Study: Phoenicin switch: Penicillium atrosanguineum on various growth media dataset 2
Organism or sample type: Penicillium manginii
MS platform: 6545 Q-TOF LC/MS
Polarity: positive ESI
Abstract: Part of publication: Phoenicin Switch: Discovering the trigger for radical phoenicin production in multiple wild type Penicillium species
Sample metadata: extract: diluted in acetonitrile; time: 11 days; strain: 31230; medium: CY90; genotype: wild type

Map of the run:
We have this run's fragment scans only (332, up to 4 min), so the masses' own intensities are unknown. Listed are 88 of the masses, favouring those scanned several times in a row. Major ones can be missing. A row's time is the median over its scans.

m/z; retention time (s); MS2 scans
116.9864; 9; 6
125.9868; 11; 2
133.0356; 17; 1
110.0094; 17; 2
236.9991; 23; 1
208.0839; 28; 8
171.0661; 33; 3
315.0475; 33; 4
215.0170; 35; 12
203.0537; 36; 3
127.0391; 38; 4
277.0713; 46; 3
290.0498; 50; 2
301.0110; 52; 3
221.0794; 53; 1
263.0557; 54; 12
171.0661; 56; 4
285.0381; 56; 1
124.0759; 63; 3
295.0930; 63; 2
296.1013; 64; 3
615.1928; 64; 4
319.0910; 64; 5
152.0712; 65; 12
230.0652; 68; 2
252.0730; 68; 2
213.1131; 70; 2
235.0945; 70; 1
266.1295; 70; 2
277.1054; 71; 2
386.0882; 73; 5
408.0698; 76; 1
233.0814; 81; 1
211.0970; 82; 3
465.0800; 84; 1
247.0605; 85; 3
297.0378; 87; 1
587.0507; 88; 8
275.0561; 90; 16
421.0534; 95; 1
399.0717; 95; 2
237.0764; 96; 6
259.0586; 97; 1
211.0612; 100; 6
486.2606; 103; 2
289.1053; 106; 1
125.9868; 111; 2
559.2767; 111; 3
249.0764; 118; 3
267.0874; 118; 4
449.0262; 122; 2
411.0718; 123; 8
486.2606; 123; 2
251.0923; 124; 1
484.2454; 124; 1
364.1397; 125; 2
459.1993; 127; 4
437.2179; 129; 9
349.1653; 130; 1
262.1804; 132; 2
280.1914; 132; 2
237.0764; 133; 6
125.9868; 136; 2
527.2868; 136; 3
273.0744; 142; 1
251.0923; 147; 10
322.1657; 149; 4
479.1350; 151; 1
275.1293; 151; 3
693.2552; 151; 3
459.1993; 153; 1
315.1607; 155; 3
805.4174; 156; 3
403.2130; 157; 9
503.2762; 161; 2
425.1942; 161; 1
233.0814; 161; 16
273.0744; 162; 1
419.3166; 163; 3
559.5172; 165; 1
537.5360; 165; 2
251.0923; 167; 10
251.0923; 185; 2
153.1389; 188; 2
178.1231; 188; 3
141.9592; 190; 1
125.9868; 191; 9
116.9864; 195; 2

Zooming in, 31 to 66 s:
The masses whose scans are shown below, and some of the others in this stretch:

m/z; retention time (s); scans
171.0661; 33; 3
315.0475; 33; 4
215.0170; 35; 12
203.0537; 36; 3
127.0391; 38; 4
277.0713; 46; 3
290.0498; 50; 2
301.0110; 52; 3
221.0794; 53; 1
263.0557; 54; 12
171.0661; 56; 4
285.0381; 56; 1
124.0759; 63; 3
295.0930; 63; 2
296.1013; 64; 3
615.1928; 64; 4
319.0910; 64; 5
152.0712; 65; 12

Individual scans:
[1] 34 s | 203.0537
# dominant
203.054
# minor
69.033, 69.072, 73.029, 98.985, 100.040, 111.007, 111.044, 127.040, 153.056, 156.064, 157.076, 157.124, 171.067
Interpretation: Low-mass fragments fit 100.040 C4H6NO2+, 73.029 C3H5O2+. Formula: undetermined. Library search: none.

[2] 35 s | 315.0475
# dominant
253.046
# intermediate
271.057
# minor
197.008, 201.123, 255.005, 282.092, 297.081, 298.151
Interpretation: C14H12NaO7+; most likely C14H12O7 as [M+Na]+. No structure assigned. This ion alone may not settle the call.
Peak formulas, by exact mass:
271.057: C13H12NaO5+ (CO2 lost)
253.046: C13H10NaO4+ (CH2O3 lost)
197.008: C8H5O6+

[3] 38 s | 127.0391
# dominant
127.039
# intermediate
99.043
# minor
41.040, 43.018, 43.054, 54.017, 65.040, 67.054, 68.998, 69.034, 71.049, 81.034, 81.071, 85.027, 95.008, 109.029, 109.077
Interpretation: Ion formula C6H7O3+; adduct and structure open. Class: Pyrans.
Peak formulas, by exact mass:
127.039: C6H7O3+ (precursor)
109.029: C6H5O2+ (H2O lost)
99.043: C5H7O2+ (CO lost)
85.027: C4H5O2+ (C2H2O lost)
81.034: C5H5O+ (CH2O2 lost)
71.049: C4H7O+ (C2O2 lost)
69.034: C4H5O+ (C2H2O2 lost)
68.998: C3HO2+ (C3H6O lost)
65.040: C5H5+ (CH2O3 lost)
43.054: C3H7+ (C3O3 lost)
43.018: C2H3O+ (C4H4O2 lost)
41.040: C3H5+ (C3H2O3 lost)

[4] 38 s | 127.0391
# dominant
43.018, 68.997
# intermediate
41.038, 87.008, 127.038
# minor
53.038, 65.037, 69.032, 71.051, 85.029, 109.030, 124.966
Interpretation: Ion formula C6H7O3+; adduct and structure open.
Peak formulas, by exact mass:
127.038: C6H7O3+ (precursor)
87.008: C3H3O3+ (C3H4 lost)
85.029: C4H5O2+ (C2H2O lost)
69.032: C4H5O+ (C2H2O2 lost)
68.997: C3HO2+ (C3H6O lost)
65.037: C5H5+ (CH2O3 lost)
53.038: C4H5+ (C2H2O3 lost)
43.018: C2H3O+ (C4H4O2 lost)
41.038: C3H5+ (C3H2O3 lost)

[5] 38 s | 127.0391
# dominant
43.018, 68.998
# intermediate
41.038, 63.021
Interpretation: Ion formula C6H7O3+; adduct and structure open.
Peak formulas, by exact mass:
68.998: C3HO2+ (C3H6O lost)
63.021: C5H3+ (CH2O2 + H2O lost)
43.018: C2H3O+ (C4H4O2 lost)
41.038: C3H5+ (C3H2O3 lost)

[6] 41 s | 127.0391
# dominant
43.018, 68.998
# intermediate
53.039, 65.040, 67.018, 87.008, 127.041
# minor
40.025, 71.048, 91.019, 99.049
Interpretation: Ion formula C6H7O3+; adduct and structure open.
Peak formulas, by exact mass:
87.008: C3H3O3+ (C3H4 lost)
71.048: C4H7O+ (C2O2 lost)
68.998: C3HO2+ (C3H6O lost)
67.018: C4H3O+ (C2H4O2 lost)
65.040: C5H5+ (CH2O3 lost)
53.039: C4H5+ (C2H2O3 lost)
43.018: C2H3O+ (C4H4O2 lost)

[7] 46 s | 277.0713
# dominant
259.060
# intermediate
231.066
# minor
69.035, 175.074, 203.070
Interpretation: C14H13O6+; most likely C14H12O6 as [M+H]+. No structure assigned.
Peak formulas, by exact mass:
259.060: C14H11O5+ (H2O lost)
231.066: C13H11O4+ (CH2O2 lost)
203.070: C12H11O3+ (C2H2O3 lost)
175.074: C11H11O2+
69.035: C4H5O+

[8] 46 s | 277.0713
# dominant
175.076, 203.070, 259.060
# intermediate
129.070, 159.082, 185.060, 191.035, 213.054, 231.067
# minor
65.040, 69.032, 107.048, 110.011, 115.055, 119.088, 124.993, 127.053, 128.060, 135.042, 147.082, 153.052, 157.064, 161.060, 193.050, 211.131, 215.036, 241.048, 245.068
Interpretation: C14H13O6+; most likely C14H12O6 as [M+H]+. No structure assigned.
Peak formulas, by exact mass:
259.060: C14H11O5+ (H2O lost)
241.048: C14H9O4+ (2 H2O lost)
231.067: C13H11O4+ (CH2O2 lost)
213.054: C13H9O3+ (CH2O2 + H2O lost)
203.070: C12H11O3+ (C2H2O3 lost)
193.050: C10H9O4+ (C4H4O2 lost)
191.035: C10H7O4+ (C4H6O2 lost)
185.060: C12H9O2+ (C2H4O4 lost)
175.076: C11H11O2+
161.060: C10H9O2+
159.082: C11H11O+
157.064: C11H9O+
147.082: C10H11O+
129.070: C10H9+
127.053: C10H7+
115.055: C9H7+
107.048: C7H7O+
69.032: C4H5O+
65.040: C5H5+

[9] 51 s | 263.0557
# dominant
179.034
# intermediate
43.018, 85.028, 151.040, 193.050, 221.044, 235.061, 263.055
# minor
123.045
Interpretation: C13H11O6+; most likely C13H10O6 as [M+H]+. No structure assigned.
Candidates for C13H10O6 [M+H]+, with the chance of each:
CC1=CC(=O)C(=Cc2c(O)cc(C)oc2=O)C(=O)O1, p=0.34
Erubescenschromone A, CC1=CC(=O)C2(COc3cc(O)c(O)cc3C2=O)O1, p=0.06
none of these, p=0.60
Peak formulas, by exact mass:
263.055: C13H11O6+ (precursor)
235.061: C12H11O5+ (CO lost)
221.044: C11H9O5+ (C2H2O lost)
193.050: C10H9O4+ (C3H2O2 lost)
179.034: C9H7O4+ (C4H4O2 lost)
151.040: C8H7O3+
123.045: C7H7O2+
85.028: C4H5O2+
43.018: C2H3O+

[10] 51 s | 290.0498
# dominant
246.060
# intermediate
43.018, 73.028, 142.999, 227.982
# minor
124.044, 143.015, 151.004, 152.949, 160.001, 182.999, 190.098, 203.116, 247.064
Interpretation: Precursor loses CO2 to 246.060. Low-mass fragments fit 73.028 C3H5O2+, 43.018 C2H3O+. Formula: undetermined. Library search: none.

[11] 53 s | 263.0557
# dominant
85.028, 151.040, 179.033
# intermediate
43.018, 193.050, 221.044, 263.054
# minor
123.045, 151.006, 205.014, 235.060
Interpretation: C13H11O6+; most likely C13H10O6 as [M+H]+. No structure assigned.
Candidates for C13H10O6 [M+H]+, with the chance of each:
CC1=CC(=O)C(=Cc2c(O)cc(C)oc2=O)C(=O)O1, p=0.34
Erubescenschromone A, CC1=CC(=O)C2(COc3cc(O)c(O)cc3C2=O)O1, p=0.06
none of these, p=0.60
Peak formulas, by exact mass:
263.054: C13H11O6+ (precursor)
235.060: C12H11O5+ (CO lost)
221.044: C11H9O5+ (C2H2O lost)
193.050: C10H9O4+ (C3H2O2 lost)
179.033: C9H7O4+ (C4H4O2 lost)
151.040: C8H7O3+
123.045: C7H7O2+
85.028: C4H5O2+
43.018: C2H3O+

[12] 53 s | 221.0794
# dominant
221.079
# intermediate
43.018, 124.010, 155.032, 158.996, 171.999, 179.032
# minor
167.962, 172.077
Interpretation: Best ion formula, uncertain: C10H14NaO4+. This ion alone may not settle the call.

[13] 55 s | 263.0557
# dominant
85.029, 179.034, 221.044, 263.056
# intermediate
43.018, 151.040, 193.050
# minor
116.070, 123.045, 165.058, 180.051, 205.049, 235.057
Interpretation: C13H11O6+; most likely C13H10O6 as [M+H]+. No structure assigned.
Candidates for C13H10O6 [M+H]+, with the chance of each:
CC1=CC(=O)C(=Cc2c(O)cc(C)oc2=O)C(=O)O1, p=0.34
Erubescenschromone A, CC1=CC(=O)C2(COc3cc(O)c(O)cc3C2=O)O1, p=0.06
none of these, p=0.60
Peak formulas, by exact mass:
263.056: C13H11O6+ (precursor)
235.057: C12H11O5+ (CO lost)
221.044: C11H9O5+ (C2H2O lost)
205.049: C11H9O4+ (C2H2O2 lost)
193.050: C10H9O4+ (C3H2O2 lost)
179.034: C9H7O4+ (C4H4O2 lost)
151.040: C8H7O3+
123.045: C7H7O2+
85.029: C4H5O2+
43.018: C2H3O+

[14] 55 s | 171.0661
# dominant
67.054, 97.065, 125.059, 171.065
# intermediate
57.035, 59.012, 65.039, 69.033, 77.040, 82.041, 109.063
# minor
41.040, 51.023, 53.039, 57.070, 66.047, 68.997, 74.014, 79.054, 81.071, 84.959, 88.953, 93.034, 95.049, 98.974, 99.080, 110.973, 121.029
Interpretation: C8H11O4+; most likely C8H10O4 as [M+H]+. No structure assigned.
Candidates for C8H10O4 [M+H]+, with the chance of each:
5-(hydroxymethyl)-4-methoxy-6-methylpyran-2-one, COc1cc(=O)oc(C)c1CO, p=0.18
Pyrenocine R, COc1cc(=O)oc(CO)c1C, p=0.04
5-hydroxy-4-methoxy-5-prop-1-en-2-ylfuran-2-one, C=C(C)C1(O)OC(=O)C=C1OC, p=0.04
none of these, p=0.74
Peak formulas, by exact mass:
171.065: C8H11O4+ (precursor)
125.059: C7H9O2+ (CH2O2 lost)
121.029: C7H5O2+
109.063: C7H9O+ (CH2O3 lost)
99.080: C6H11O+ (C2O3 lost)
97.065: C6H9O+ (C2H2O3 lost)
95.049: C6H7O+ (C2H4O3 lost)
93.034: C6H5O+ (C2H6O3 lost)
81.071: C6H9+ (C2H2O4 lost)
79.054: C6H7+ (C2H4O4 lost)
77.040: C6H5+ (C2H6O4 lost)
69.033: C4H5O+
68.997: C3HO2+
67.054: C5H7+
65.039: C5H5+
59.012: C2H3O2+
57.070: C4H9+
57.035: C3H5O+
53.039: C4H5+
51.023: C4H3+
41.040: C3H5+

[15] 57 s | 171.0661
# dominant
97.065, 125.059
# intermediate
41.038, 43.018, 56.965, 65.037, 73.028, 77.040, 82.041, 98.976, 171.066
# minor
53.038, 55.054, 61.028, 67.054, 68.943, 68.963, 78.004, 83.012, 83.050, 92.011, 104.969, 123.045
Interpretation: C8H11O4+; most likely C8H10O4 as [M+H]+. No structure assigned.
Candidates for C8H10O4 [M+H]+, with the chance of each:
5-(hydroxymethyl)-4-methoxy-6-methylpyran-2-one, COc1cc(=O)oc(C)c1CO, p=0.18
Pyrenocine R, COc1cc(=O)oc(CO)c1C, p=0.04
5-hydroxy-4-methoxy-5-prop-1-en-2-ylfuran-2-one, C=C(C)C1(O)OC(=O)C=C1OC, p=0.04
none of these, p=0.74
Peak formulas, by exact mass:
171.066: C8H11O4+ (precursor)
125.059: C7H9O2+ (CH2O2 lost)
123.045: C7H7O2+ (CH4O2 lost)
97.065: C6H9O+ (C2H2O3 lost)
83.050: C5H7O+ (C3H4O3 lost)
83.012: C4H3O2+ (C4H8O2 lost)
77.040: C6H5+ (C2H6O4 lost)
73.028: C3H5O2+ (C5H6O2 lost)
67.054: C5H7+
65.037: C5H5+
61.028: C2H5O2+
55.054: C4H7+
53.038: C4H5+
43.018: C2H3O+
41.038: C3H5+

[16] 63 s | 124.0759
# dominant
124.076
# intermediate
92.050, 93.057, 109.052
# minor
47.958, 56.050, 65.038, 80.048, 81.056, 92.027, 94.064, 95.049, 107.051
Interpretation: Ion formula C7H10NO+; adduct and structure open. May be an in-source fragment.
Peak formulas, by exact mass:
124.076: C7H10NO+ (precursor)
95.049: C6H7O+ (CH3N lost)
94.064: C6H8N+ (CH2O lost)
92.050: C6H6N+ (CH4O lost)
80.048: C5H6N+ (C2H4O lost)
65.038: C5H5+ (C2H5NO lost)
56.050: C3H6N+ (C4H4O lost)

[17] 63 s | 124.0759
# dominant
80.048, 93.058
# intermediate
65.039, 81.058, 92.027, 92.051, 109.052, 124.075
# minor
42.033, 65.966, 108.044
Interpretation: Ion formula C7H10NO+; adduct and structure open. May be an in-source fragment.
Peak formulas, by exact mass:
124.075: C7H10NO+ (precursor)
108.044: C6H6NO+ (CH4 lost)
92.051: C6H6N+ (CH4O lost)
80.048: C5H6N+ (C2H4O lost)
65.039: C5H5+ (C2H5NO lost)
42.033: C2H4N+ (C5H6O lost)

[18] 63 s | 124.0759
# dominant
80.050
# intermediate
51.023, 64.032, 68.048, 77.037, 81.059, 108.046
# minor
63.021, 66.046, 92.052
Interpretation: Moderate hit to 4-Methoxyaniline, c1cc(N)ccc1OC; C7H9NO as [M+H]+. The formula is firmer than the structure. Alternative with the same formula: 5-Amino-2-methylphenol (Cc1ccc(N)cc1O).
Peak formulas, by exact mass:
108.046: C6H6NO+ (CH4 lost)
80.050: C5H6N+ (C2H4O lost)
77.037: C6H5+ (CH5NO lost)
63.021: C5H3+ (C2H7NO lost)
51.023: C4H3+ (C3H7NO lost)

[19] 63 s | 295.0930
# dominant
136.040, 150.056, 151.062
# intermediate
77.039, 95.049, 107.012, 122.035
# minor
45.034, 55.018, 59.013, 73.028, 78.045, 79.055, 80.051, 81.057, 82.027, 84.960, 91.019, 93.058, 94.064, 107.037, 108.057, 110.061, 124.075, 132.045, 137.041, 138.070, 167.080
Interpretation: Low-mass fragments fit 110.061 C6H8NO+, 80.051 C5H6N+, 79.055 C6H7+, 73.028 C3H5O2+, 59.013 C2H3O2+, 55.018 C3H3O+, 45.034 C2H5O+. Formula candidates: C13H15N2O6+, score 0.25. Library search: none.

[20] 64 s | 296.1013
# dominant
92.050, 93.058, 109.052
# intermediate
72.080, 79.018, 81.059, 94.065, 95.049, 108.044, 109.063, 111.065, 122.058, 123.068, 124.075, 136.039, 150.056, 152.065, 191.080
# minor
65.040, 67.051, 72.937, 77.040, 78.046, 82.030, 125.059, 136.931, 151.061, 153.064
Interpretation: Low-mass fragments fit 111.065 C4H7N4+, 82.030 C4H4NO+, 72.080 C4H10N+, 65.040 C5H5+. Formula candidates: C16H14N3O3+, score 0.49. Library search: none.

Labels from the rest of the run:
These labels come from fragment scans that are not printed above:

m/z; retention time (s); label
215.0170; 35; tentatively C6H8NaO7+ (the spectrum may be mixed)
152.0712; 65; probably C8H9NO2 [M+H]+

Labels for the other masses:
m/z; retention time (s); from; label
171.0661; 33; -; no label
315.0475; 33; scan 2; probably C14H12O7 [M+Na]+
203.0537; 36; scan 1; no label
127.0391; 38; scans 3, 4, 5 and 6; C6H7O3+
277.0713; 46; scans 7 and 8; probably C14H12O6 [M+H]+
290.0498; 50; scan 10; no label
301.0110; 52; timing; probably [M+K]+ of the molecule that gives 263.0557 (C13H10O6)
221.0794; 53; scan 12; tentatively C10H14NaO4+
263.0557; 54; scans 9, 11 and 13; probably C13H10O6 [M+H]+
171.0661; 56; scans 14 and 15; probably C8H10O4 [M+H]+
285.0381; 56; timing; probably [M+Na]+ of the molecule that gives 263.0557 (C13H10O6)
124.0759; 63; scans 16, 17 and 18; tentatively 4-Methoxyaniline or an isomer, C7H9NO [M+H]+
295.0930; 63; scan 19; no label
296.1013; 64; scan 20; no label
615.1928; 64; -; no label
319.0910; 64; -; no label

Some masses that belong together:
- At 54 s, 3 masses probably come from one molecule, C13H10O6: 263.0557 [M+H]+, 285.0381 [M+Na]+ and 301.0110 [M+K]+.